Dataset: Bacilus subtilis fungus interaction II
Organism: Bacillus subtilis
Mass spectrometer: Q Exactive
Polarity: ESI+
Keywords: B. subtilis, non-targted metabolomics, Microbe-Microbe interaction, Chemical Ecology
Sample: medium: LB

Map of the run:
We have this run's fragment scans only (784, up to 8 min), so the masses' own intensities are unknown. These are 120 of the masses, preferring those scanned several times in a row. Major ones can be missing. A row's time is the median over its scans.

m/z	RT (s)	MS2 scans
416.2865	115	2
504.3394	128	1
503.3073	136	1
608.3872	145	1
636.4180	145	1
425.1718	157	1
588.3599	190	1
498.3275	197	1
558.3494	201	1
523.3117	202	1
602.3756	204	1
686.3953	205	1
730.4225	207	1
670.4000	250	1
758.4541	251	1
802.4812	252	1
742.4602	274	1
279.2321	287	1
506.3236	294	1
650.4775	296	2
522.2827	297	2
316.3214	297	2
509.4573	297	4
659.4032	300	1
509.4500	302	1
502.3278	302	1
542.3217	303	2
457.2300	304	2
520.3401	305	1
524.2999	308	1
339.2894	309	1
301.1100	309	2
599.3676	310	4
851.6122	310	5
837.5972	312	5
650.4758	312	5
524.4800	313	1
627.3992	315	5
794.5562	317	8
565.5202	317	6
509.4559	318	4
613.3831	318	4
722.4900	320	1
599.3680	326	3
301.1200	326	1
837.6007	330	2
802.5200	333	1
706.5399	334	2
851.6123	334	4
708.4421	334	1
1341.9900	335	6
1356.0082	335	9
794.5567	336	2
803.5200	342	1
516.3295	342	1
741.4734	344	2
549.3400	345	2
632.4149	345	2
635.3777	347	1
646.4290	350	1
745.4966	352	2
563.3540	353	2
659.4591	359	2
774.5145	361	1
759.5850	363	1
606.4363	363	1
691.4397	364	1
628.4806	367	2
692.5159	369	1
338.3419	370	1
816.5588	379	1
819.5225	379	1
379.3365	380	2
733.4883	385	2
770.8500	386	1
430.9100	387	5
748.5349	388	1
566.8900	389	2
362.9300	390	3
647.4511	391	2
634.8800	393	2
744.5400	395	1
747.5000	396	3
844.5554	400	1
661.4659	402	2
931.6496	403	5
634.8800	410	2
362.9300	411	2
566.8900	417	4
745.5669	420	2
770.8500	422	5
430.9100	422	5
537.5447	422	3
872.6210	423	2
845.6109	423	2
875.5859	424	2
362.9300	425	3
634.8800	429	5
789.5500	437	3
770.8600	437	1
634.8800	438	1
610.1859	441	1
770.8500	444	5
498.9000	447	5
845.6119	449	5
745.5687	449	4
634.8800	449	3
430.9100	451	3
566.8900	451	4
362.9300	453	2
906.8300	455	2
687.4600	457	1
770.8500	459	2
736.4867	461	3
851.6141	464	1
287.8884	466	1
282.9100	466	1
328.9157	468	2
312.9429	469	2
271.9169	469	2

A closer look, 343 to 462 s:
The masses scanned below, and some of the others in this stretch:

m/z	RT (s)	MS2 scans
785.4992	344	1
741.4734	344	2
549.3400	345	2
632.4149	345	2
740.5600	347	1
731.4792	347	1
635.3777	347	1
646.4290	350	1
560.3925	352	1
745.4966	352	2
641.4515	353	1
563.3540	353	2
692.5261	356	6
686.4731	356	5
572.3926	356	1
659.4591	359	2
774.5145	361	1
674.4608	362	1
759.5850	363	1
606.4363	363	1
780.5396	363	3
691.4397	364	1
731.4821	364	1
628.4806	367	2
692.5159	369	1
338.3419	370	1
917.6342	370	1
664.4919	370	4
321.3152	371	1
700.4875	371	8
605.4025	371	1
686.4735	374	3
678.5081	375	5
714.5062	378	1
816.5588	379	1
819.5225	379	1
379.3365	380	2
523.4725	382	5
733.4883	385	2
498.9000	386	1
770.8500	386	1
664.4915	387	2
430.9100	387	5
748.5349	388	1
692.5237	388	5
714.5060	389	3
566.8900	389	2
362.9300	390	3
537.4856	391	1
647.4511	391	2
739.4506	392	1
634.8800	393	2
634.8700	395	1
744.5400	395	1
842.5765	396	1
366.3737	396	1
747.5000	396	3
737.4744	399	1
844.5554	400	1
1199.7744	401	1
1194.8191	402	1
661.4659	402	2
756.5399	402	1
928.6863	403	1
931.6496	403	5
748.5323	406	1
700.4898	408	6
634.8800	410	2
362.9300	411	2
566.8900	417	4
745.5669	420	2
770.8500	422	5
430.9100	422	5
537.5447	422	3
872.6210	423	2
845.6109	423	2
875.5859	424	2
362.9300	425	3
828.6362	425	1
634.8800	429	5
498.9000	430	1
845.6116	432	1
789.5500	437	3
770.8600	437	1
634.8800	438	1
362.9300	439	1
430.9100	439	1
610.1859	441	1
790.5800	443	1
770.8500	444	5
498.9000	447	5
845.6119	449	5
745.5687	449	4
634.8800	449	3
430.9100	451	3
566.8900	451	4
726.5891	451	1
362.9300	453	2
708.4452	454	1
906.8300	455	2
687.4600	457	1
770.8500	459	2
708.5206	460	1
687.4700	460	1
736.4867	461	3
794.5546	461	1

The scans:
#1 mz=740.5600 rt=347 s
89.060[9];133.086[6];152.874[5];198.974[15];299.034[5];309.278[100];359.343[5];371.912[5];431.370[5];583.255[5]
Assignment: By mass alone: 89.060 C4H9O2+. Tentative formulas, best first: C42H79NO7P+, score 0.57. Top candidate: [M+H]+ of C42H78NO7P.

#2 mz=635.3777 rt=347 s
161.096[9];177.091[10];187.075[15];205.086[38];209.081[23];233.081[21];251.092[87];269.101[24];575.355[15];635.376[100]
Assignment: Ion formula probably C33H56NaO10+. This scan alone may not settle the call. (p = 0.68).
Peak formulas, by exact mass:
  635.376 precursor
  575.355 C31H52NaO8+ loss of C2H4O2
  251.092 C13H15O5+
  233.081 C13H13O4+
  209.081 C11H13O4+
  205.086 C12H13O3+
  187.075 C12H11O2+
  177.091 C11H13O2+
  161.096 C11H13O+

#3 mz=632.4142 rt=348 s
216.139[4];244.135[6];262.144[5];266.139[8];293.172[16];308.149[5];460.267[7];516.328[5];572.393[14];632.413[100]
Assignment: Ion formula probably C34H59NNaO8+. (p = 0.58).
Peak formulas, by exact mass:
  632.413 precursor
  572.393 C32H55NNaO6+ loss of C2H4O2
  516.328 C28H47NNaO6+
  460.267 C24H39NNaO6+
  293.172 C15H26NaO4+
  266.139 C14H20NO4+
  262.144 C15H20NO3+
  244.135 C15H18NO2+
  216.139 C14H18NO+

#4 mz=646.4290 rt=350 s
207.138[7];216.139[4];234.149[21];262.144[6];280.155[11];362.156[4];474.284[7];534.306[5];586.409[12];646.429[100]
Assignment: C35H61NNaO8+; most likely C35H61NO8 as [M+Na]+. No structure assigned. This scan alone may not settle the call. (p = 0.71).
Peak formulas, by exact mass:
  646.429 precursor
  586.409 C33H57NNaO6+ loss of C2H4O2
  534.306 C27H45NNaO8+
  474.284 C25H41NNaO6+
  362.156 C17H25NNaO6+
  280.155 C15H22NO4+
  262.144 C15H20NO3+
  234.149 C14H20NO2+
  216.139 C14H18NO+
  207.138 C13H19O2+

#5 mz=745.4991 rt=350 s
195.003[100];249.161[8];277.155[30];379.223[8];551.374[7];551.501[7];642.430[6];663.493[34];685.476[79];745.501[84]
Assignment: Ion formula probably C38H75NaO10P+. (p = 0.54).
Peak formulas, by exact mass:
  745.501 precursor
  685.476 C36H71NaO8P+ loss of C2H4O2
  551.374 C28H56O8P+
  277.155 C11H27NaO4P+
  195.003 C3H9NaO6P+

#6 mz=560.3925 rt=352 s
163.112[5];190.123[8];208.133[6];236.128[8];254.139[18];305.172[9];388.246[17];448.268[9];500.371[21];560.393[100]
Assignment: Ion formula probably C31H55NNaO6+. (p = 0.66).
Peak formulas, by exact mass:
  560.393 precursor
  500.371 C29H51NNaO4+ loss of C2H4O2
  448.268 C23H39NNaO6+
  388.246 C21H35NNaO4+
  305.172 C16H26NaO4+
  254.139 C13H20NO4+
  236.128 C13H18NO3+
  208.133 C12H18NO2+
  190.123 C12H16NO+
  163.112 C11H15O+

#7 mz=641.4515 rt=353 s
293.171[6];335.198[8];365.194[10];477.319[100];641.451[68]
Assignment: Ion formula probably C36H62N2NaO6+. Another ion of the same compound would help confirm this. (p = 0.83).
Peak formulas, by exact mass:
  641.451 precursor
  293.171 C12H25N2O6+

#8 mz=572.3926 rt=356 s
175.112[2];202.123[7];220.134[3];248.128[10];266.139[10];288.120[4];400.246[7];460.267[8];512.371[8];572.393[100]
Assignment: Losses from the precursor: C2H4O2 to 512.371. Tentative formulas, best first: C27H59NO9P+, score 0.25.

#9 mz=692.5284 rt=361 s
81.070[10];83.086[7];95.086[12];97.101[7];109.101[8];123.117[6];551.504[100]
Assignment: The ion is C37H75NO8P+. (p = 1.00).
Peak formulas, by exact mass:
  551.504 C35H67O4+
  123.117 C9H15+
  109.101 C8H13+
  97.101 C7H13+
  95.086 C7H11+
  83.086 C6H11+
  81.070 C6H9+

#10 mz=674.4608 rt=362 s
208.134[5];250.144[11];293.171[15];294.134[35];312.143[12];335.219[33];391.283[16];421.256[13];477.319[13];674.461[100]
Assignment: Tentative formulas, best first: C37H65NNaO8+, score 0.18.

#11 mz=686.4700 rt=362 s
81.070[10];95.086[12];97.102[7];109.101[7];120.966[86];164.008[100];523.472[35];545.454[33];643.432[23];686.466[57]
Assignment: By mass alone: 109.101 C8H13+, 97.102 C7H13+, 95.086 C7H11+, 81.070 C6H9+.

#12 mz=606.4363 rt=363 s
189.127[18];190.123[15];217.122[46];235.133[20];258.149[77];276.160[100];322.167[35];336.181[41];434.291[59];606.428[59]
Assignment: Tentative formulas, best first: C35H60NO7+, score 0.65. Assuming C35H60NO7+: assigned ions: 434.291 C25H40NO5+, 336.181 C18H26NO5+, 322.167 C17H24NO5+, 276.160 C16H22NO3+, 258.149 C16H20NO2+, 235.133 C14H19O3+, 217.122 C14H17O2+, 190.123 C12H16NO+, 189.127 C13H17O+.

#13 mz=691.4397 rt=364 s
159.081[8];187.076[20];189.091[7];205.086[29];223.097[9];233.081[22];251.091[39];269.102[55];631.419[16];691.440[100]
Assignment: Losses from the precursor: C2H4O2 to 631.419. Tentative formulas, best first: C39H63O10+, score 0.11.

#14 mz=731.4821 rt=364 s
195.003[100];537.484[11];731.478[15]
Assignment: C37H73NaO10P+; most likely C37H73O10P as [M+Na]+. No structure assigned. (p = 0.72). Class: Glycerophospholipids.
Peak formulas, by exact mass:
  731.478 precursor
  537.484 C32H66NaO4+
  195.003 C3H9NaO6P+

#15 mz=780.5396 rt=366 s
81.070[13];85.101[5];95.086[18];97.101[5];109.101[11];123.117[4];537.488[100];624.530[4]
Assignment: By mass alone: 109.101 C8H13+, 95.086 C7H11+, 85.101 C6H13+, 81.070 C6H9+.

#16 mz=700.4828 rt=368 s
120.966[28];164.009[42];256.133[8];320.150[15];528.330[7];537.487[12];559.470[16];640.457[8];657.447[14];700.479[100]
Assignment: No annotation.

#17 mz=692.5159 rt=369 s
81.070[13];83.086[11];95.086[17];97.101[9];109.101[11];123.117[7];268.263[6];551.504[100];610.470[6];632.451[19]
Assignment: By mass alone: 123.117 C9H15+, 109.101 C8H13+, 97.101 C7H13+, 95.086 C7H11+, 83.086 C6H11+, 81.070 C6H9+. Tentative formulas, best first: C37H74NO8S+, score 0.11.

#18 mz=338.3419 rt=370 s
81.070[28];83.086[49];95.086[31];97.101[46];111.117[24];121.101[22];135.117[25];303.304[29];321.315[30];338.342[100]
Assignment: C22H44NO+; most likely C22H43NO as [M+H]+. No structure assigned. (p = 0.98). Class: Fatty Acyls.
Peak formulas, by exact mass:
  338.342 precursor
  321.315 C22H41O+ loss of NH3
  303.304 C22H39+ loss of H2O + NH3
  135.117 C10H15+
  121.101 C9H13+
  111.117 C8H15+
  97.101 C7H13+
  95.086 C7H11+
  83.086 C6H11+
  81.070 C6H9+

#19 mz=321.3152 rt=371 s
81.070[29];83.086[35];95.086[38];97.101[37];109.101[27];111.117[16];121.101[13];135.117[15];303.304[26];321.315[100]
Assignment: Comes out with scan 18, and together they fit one molecule, C22H43NO, as [M+H]+ there and [M+H-NH3]+ here. The ion is then C22H41O+.
Peak formulas, by exact mass:
  321.315 precursor
  303.304 C22H39+ loss of H2O
  135.117 C10H15+
  121.101 C9H13+
  111.117 C8H15+
  109.101 C8H13+
  97.101 C7H13+
  95.086 C7H11+
  83.086 C6H11+
  81.070 C6H9+

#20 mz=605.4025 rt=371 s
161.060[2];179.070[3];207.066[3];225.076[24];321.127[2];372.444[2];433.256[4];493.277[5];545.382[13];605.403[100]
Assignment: Ion formula probably C33H58NaO8+. (p = 0.67).
Peak formulas, by exact mass:
  605.403 precursor
  545.382 C31H54NaO6+ loss of C2H4O2
  493.277 C25H42NaO8+
  433.256 C23H38NaO6+
  225.076 C11H13O5+
  207.066 C11H11O4+
  179.070 C10H11O3+
  161.060 C10H9O2+

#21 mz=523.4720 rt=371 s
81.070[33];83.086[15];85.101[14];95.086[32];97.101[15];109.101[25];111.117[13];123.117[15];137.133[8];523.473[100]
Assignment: Ion formula probably C33H63O4+. (p = 0.66).
Peak formulas, by exact mass:
  523.473 precursor
  137.133 C10H17+
  123.117 C9H15+
  111.117 C8H15+
  109.101 C8H13+
  97.101 C7H13+
  95.086 C7H11+
  85.101 C6H13+
  83.086 C6H11+
  81.070 C6H9+

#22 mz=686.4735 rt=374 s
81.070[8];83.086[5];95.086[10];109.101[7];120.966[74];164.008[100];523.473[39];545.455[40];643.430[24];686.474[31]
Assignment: C35H70NNaO8P+; most likely C35H70NO8P as [M+Na]+. No structure assigned. (p = 0.96). Class: Glycerophospholipids.
Peak formulas, by exact mass:
  686.474 precursor
  643.430 C33H65NaO8P+ loss of C2H5N
  545.455 C33H62NaO4+
  164.008 C2H8NNaO4P+
  109.101 C8H13+
  95.086 C7H11+
  83.086 C6H11+
  81.070 C6H9+

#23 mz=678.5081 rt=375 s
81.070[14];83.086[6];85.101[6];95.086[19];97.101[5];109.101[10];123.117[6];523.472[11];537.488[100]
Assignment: [M+H]+ of PE 31:0, C36H72NO8P (rule-based lipid annotation).
Peak formulas, by exact mass:
  537.488 C34H65O4+
  523.472 C33H63O4+
  123.117 C9H15+
  109.101 C8H13+
  97.101 C7H13+
  95.086 C7H11+
  85.101 C6H13+
  83.086 C6H11+
  81.070 C6H9+

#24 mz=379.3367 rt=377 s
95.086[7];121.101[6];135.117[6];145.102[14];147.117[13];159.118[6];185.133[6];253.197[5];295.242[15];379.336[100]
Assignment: Ion formula probably C28H43+. (p = 0.78).
Peak formulas, by exact mass:
  379.336 precursor
  295.242 C22H31+ loss of C6H12
  185.133 C14H17+
  159.118 C12H15+
  147.117 C11H15+
  145.102 C11H13+
  135.117 C10H15+
  121.101 C9H13+
  95.086 C7H11+

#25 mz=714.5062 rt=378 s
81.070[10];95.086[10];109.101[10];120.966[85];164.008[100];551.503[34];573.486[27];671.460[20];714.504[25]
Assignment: C37H74NNaO8P+; most likely C37H74NO8P as [M+Na]+. No structure assigned. (p = 0.97).
Peak formulas, by exact mass:
  714.504 precursor
  671.460 C35H69NaO8P+ loss of C2H5N
  573.486 C35H66NaO4+
  164.008 C2H8NNaO4P+
  109.101 C8H13+
  95.086 C7H11+
  81.070 C6H9+

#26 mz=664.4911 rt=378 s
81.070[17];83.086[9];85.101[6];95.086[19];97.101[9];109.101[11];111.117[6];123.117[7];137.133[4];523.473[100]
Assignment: [M+H]+ of PE 30:0, C35H70NO8P (rule-based lipid annotation).
Peak formulas, by exact mass:
  523.473 C33H63O4+
  137.133 C10H17+
  123.117 C9H15+
  111.117 C8H15+
  109.101 C8H13+
  97.101 C7H13+
  95.086 C7H11+
  85.101 C6H13+
  83.086 C6H11+
  81.070 C6H9+

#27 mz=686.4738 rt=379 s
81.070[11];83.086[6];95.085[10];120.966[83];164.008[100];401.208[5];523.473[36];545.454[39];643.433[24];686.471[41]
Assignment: C35H70NNaO8P+; most likely C35H70NO8P as [M+Na]+. No structure assigned. (p = 0.96).
Peak formulas, by exact mass:
  686.471 precursor
  643.433 C33H65NaO8P+ loss of C2H5N
  545.454 C33H62NaO4+
  401.208 C18H35NaO6P+
  164.008 C2H8NNaO4P+
  95.085 C7H11+
  83.086 C6H11+
  81.070 C6H9+

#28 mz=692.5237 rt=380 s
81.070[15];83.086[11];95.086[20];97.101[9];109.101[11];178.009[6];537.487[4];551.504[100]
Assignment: [M+H]+ of PE 32:0, C37H74NO8P (rule-based lipid annotation).
Peak formulas, by exact mass:
  551.504 C35H67O4+
  537.487 C34H65O4+
  109.101 C8H13+
  97.101 C7H13+
  95.086 C7H11+
  83.086 C6H11+
  81.070 C6H9+

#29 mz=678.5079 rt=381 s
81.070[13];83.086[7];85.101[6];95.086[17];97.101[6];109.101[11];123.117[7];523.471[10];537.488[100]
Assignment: Lipid: PE 31:0 (C36H72NO8P, [M+H]+). Only the total of carbons and double bonds is known.
Peak formulas, by exact mass:
  537.488 C34H65O4+
  523.471 C33H63O4+
  123.117 C9H15+
  109.101 C8H13+
  97.101 C7H13+
  95.086 C7H11+
  85.101 C6H13+
  83.086 C6H11+
  81.070 C6H9+

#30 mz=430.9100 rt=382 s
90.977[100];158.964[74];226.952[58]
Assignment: Reads as salt cluster ion. (p = 0.80)

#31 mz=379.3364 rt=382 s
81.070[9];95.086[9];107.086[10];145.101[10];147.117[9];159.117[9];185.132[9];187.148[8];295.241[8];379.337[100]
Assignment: Ion formula probably C28H43+. (p = 0.84). Class: Steroids and steroid derivatives.
Peak formulas, by exact mass:
  379.337 precursor
  295.241 C22H31+ loss of C6H12
  187.148 C14H19+
  185.132 C14H17+
  159.117 C12H15+
  147.117 C11H15+
  145.101 C11H13+
  107.086 C8H11+
  95.086 C7H11+
  81.070 C6H9+

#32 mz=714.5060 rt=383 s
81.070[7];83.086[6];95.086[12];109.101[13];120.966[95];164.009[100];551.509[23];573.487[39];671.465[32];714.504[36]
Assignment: C37H74NNaO8P+; most likely C37H74NO8P as [M+Na]+. No structure assigned. (p = 0.97). Class: Glycerophospholipids.
Peak formulas, by exact mass:
  714.504 precursor
  671.465 C35H69NaO8P+ loss of C2H5N
  573.487 C35H66NaO4+
  164.009 C2H8NNaO4P+
  109.101 C8H13+
  95.086 C7H11+
  83.086 C6H11+
  81.070 C6H9+

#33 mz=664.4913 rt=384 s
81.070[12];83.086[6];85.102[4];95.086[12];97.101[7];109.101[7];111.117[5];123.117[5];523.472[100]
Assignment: Lipid: PE 30:0 (C35H70NO8P, [M+H]+).
Peak formulas, by exact mass:
  523.472 C33H63O4+
  123.117 C9H15+
  111.117 C8H15+
  109.101 C8H13+
  97.101 C7H13+
  95.086 C7H11+
  85.102 C6H13+
  83.086 C6H11+
  81.070 C6H9+

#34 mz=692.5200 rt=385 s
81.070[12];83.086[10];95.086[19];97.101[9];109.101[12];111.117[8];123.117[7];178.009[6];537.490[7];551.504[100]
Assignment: Lipid: PE 32:0 (C37H74NO8P, [M+H]+).
Peak formulas, by exact mass:
  551.504 C35H67O4+
  537.490 C34H65O4+
  123.117 C9H15+
  111.117 C8H15+
  109.101 C8H13+
  97.101 C7H13+
  95.086 C7H11+
  83.086 C6H11+
  81.070 C6H9+

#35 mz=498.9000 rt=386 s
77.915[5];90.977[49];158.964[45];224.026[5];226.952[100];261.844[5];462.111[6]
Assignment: Reads as salt cluster ion. (p = 0.96)

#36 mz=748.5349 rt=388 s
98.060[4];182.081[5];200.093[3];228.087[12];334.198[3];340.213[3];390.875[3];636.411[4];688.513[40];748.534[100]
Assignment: Losses from the precursor: C2H4O2 to 688.513. Tentative formulas, best first: C41H75NNaO9+, score 0.30.

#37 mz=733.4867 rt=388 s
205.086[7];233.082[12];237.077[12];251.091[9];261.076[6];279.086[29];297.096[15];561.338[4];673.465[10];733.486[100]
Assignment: Losses from the precursor: C2H4O2 to 673.465. Tentative formulas, best first: C40H70NaO10+, score 0.13.

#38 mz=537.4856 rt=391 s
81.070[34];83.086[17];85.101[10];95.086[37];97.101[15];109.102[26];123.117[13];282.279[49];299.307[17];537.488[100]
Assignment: By mass alone: 123.117 C9H15+, 109.102 C8H13+, 97.101 C7H13+, 95.086 C7H11+, 85.101 C6H13+, 83.086 C6H11+, 81.070 C6H9+.

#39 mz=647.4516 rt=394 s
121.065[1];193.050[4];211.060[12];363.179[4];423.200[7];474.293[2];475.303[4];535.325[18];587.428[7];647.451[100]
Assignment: C36H64NaO8+; most likely C36H64O8 as [M+Na]+. No structure assigned. (p = 0.86).
Peak formulas, by exact mass:
  647.451 precursor
  587.428 C34H60NaO6+ loss of C2H4O2
  535.325 C28H48NaO8+
  475.303 C26H44NaO6+
  423.200 C20H32NaO8+
  363.179 C18H28NaO6+
  211.060 C10H11O5+
  193.050 C10H9O4+
  121.065 C8H9O+

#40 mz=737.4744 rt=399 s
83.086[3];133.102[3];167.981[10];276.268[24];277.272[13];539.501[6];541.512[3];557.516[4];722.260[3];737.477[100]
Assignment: By mass alone: 133.102 C10H13+, 83.086 C6H11+.

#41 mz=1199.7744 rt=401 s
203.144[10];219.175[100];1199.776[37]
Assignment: Antioxidant 1010, CC(C)(C)c1cc(CCC(=O)OCC(COC(=O)CCc2cc(C(C)(C)C)c(O)c(C(C)(C)C)c2)(COC(=O)CCc2cc(C(C)(C)C)c(O)c(C(C)(C)C)c2)COC(=O)CCc2cc(C(C)(C)C)c(O)c(C(C)(C)C)c2)cc(C(C)(C)C)c1O; C73H108O12, [M+Na]+. No standard was run. (p = 0.95).
Structure candidates for C73H108O12 [M+Na]+, most likely first:
  Antioxidant 1010, CC(C)(C)c1cc(CCC(=O)OCC(COC(=O)CCc2cc(C(C)(C)C)c(O)c(C(C)(C)C)c2)(COC(=O)CCc2cc(C(C)(C)C)c(O)c(C(C)(C)C)c2)COC(=O)CCc2cc(C(C)(C)C)c(O)c(C(C)(C)C)c2)cc(C(C)(C)C)c1O 0.95
  not listed 0.05
Peak formulas, by exact mass:
  1199.776 precursor
  219.175 C15H23O+ from *Cc1cc(C(C)(C)C)c(O)c(C(C)(C)C)c1
  203.144 C14H19O+

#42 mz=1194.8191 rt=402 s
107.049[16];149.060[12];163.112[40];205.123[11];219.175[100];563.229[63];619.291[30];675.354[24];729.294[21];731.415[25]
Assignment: Comes out with scan 41, and the two masses fit one molecule, C73H108O12, as [M+Na]+ there and [M+NH4]+ here. Likely Antioxidant 1010, CC(C)(C)c1cc(CCC(=O)OCC(COC(=O)CCc2cc(C(C)(C)C)c(O)c(C(C)(C)C)c2)(COC(=O)CCc2cc(C(C)(C)C)c(O)c(C(C)(C)C)c2)COC(=O)CCc2cc(C(C)(C)C)c(O)c(C(C)(C)C)c2)cc(C(C)(C)C)c1O (C73H108O12, [M+NH4]+). (p = 0.85).
Structure candidates for C73H108O12 [M+NH4]+, most likely first:
  Antioxidant 1010, CC(C)(C)c1cc(CCC(=O)OCC(COC(=O)CCc2cc(C(C)(C)C)c(O)c(C(C)(C)C)c2)(COC(=O)CCc2cc(C(C)(C)C)c(O)c(C(C)(C)C)c2)COC(=O)CCc2cc(C(C)(C)C)c(O)c(C(C)(C)C)c2)cc(C(C)(C)C)c1O 0.85
  not listed 0.15
Peak formulas, by exact mass:
  731.415 C44H59O9+
  729.294 C41H45O12+
  675.354 C40H51O9+
  219.175 C15H23O+ from *Cc1cc(C(C)(C)C)c(O)c(C(C)(C)C)c1
  205.123 C13H17O2+
  163.112 C11H15O+
  149.060 C9H9O2+
  107.049 C7H7O+ hydroxybenzyl

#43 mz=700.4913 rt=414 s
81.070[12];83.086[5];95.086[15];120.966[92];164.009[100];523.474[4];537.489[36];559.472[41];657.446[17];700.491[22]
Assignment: C36H72NNaO8P+; most likely C36H72NO8P as [M+Na]+. No structure assigned. (p = 0.93). Class: Glycerophospholipids.
Peak formulas, by exact mass:
  700.491 precursor
  657.446 C34H67NaO8P+ loss of C2H5N
  559.472 C34H64NaO4+
  523.474 C33H63O4+
  164.009 C2H8NNaO4P+
  95.086 C7H11+
  83.086 C6H11+
  81.070 C6H9+

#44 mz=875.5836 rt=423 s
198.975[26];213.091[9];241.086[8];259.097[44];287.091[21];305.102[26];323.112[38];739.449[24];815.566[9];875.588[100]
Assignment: Losses from the precursor: C2H4O2 to 815.566.

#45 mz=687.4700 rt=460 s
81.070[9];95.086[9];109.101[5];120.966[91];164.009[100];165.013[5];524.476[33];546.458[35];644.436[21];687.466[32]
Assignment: By mass alone: 109.101 C8H13+, 95.086 C7H11+, 81.070 C6H9+.

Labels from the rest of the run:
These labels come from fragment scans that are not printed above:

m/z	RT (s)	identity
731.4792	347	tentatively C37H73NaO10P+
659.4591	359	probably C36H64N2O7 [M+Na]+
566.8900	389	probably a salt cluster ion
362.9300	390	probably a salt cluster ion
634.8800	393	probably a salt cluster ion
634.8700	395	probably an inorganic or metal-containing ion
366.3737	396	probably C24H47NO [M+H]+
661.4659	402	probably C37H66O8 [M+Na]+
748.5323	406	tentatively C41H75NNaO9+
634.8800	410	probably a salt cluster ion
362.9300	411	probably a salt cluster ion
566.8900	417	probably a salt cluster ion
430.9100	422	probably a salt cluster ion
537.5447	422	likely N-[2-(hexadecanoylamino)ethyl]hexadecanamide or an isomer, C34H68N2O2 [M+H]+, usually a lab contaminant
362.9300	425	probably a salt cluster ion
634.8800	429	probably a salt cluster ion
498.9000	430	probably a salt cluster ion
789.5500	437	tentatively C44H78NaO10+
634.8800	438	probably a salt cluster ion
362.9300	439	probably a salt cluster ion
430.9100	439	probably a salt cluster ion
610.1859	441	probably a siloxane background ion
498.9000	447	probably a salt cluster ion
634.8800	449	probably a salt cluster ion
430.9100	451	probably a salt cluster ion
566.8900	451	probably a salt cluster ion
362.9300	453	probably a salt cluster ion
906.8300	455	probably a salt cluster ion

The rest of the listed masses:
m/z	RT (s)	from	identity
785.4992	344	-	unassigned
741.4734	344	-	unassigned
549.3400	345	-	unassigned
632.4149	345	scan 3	tentatively C34H59NNaO8+
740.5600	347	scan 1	unassigned
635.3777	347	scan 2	tentatively C33H56NaO10+
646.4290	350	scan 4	probably C35H61NO8 [M+Na]+
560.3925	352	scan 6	tentatively C31H55NNaO6+
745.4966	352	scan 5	tentatively C38H75NaO10P+
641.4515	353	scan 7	tentatively C36H62N2NaO6+
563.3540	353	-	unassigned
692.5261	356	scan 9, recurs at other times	C37H75NO8P+ (perhaps background, or a peak's tail)
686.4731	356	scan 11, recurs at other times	unassigned (perhaps background, or a peak's tail)
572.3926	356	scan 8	unassigned
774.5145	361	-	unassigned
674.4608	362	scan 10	unassigned
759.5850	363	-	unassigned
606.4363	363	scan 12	unassigned
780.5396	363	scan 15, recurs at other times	unassigned (perhaps background, or a peak's tail)
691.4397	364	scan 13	unassigned
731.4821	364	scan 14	probably C37H73O10P [M+Na]+
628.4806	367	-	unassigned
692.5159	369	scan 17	unassigned
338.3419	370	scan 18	probably C22H43NO [M+H]+
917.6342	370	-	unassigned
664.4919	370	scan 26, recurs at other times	PE 30:0, C35H70NO8P [M+H]+ (perhaps background, or a peak's tail)
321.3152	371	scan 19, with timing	probably [M+H-NH3]+ of the molecule that gives 338.3419 (C22H43NO)
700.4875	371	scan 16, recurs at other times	unassigned (perhaps background, or a peak's tail)
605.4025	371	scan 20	tentatively C33H58NaO8+
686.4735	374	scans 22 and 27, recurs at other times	probably C35H70NO8P [M+Na]+ (perhaps background, or a peak's tail)
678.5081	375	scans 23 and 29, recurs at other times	PE 31:0, C36H72NO8P [M+H]+ (perhaps background, or a peak's tail)
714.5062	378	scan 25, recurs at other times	probably C37H74NO8P [M+Na]+ (perhaps background, or a peak's tail)
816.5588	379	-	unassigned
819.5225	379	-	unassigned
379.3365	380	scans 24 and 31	tentatively C28H43+
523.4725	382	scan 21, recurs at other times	tentatively C33H63O4+ (perhaps background, or a peak's tail)
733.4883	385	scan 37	unassigned
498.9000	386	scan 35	probably a salt cluster ion
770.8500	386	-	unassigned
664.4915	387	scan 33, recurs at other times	PE 30:0, C35H70NO8P [M+H]+ (perhaps background, or a peak's tail)
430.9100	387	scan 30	probably a salt cluster ion
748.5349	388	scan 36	unassigned
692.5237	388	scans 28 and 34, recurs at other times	PE 32:0, C37H74NO8P [M+H]+ (perhaps background, or a peak's tail)
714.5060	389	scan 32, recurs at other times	probably C37H74NO8P [M+Na]+ (perhaps background, or a peak's tail)
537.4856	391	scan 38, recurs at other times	unassigned (perhaps background, or a peak's tail)
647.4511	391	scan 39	probably C36H64O8 [M+Na]+
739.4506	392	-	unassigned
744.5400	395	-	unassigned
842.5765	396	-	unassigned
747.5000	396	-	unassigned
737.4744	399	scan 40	unassigned
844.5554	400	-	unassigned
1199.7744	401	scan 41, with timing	probably [M+Na]+ of the molecule that gives 1194.8191 (likely Antioxidant 1010), usually a lab contaminant
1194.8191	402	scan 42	likely Antioxidant 1010, C73H108O12 [M+NH4]+, usually a lab contaminant
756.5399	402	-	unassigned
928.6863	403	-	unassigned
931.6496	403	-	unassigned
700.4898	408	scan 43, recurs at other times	probably C36H72NO8P [M+Na]+ (perhaps background, or a peak's tail)
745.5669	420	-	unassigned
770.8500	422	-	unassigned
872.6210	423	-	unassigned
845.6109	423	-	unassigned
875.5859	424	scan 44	unassigned
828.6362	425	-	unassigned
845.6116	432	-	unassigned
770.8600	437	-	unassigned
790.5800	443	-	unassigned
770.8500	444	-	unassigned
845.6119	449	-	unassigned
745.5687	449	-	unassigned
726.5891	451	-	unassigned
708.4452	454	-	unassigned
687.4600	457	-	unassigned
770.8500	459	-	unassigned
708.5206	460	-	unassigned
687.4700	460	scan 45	unassigned
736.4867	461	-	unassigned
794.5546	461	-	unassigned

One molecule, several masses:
- At 370 s, 2 masses probably come from one molecule, C22H43NO: 338.3419 [M+H]+ and 321.3152 [M+H-NH3]+.
- At 402 s, 2 masses probably come from one molecule, likely Antioxidant 1010 (C73H108O12), usually a lab contaminant: 1194.8191 [M+NH4]+ and 1199.7744 [M+Na]+.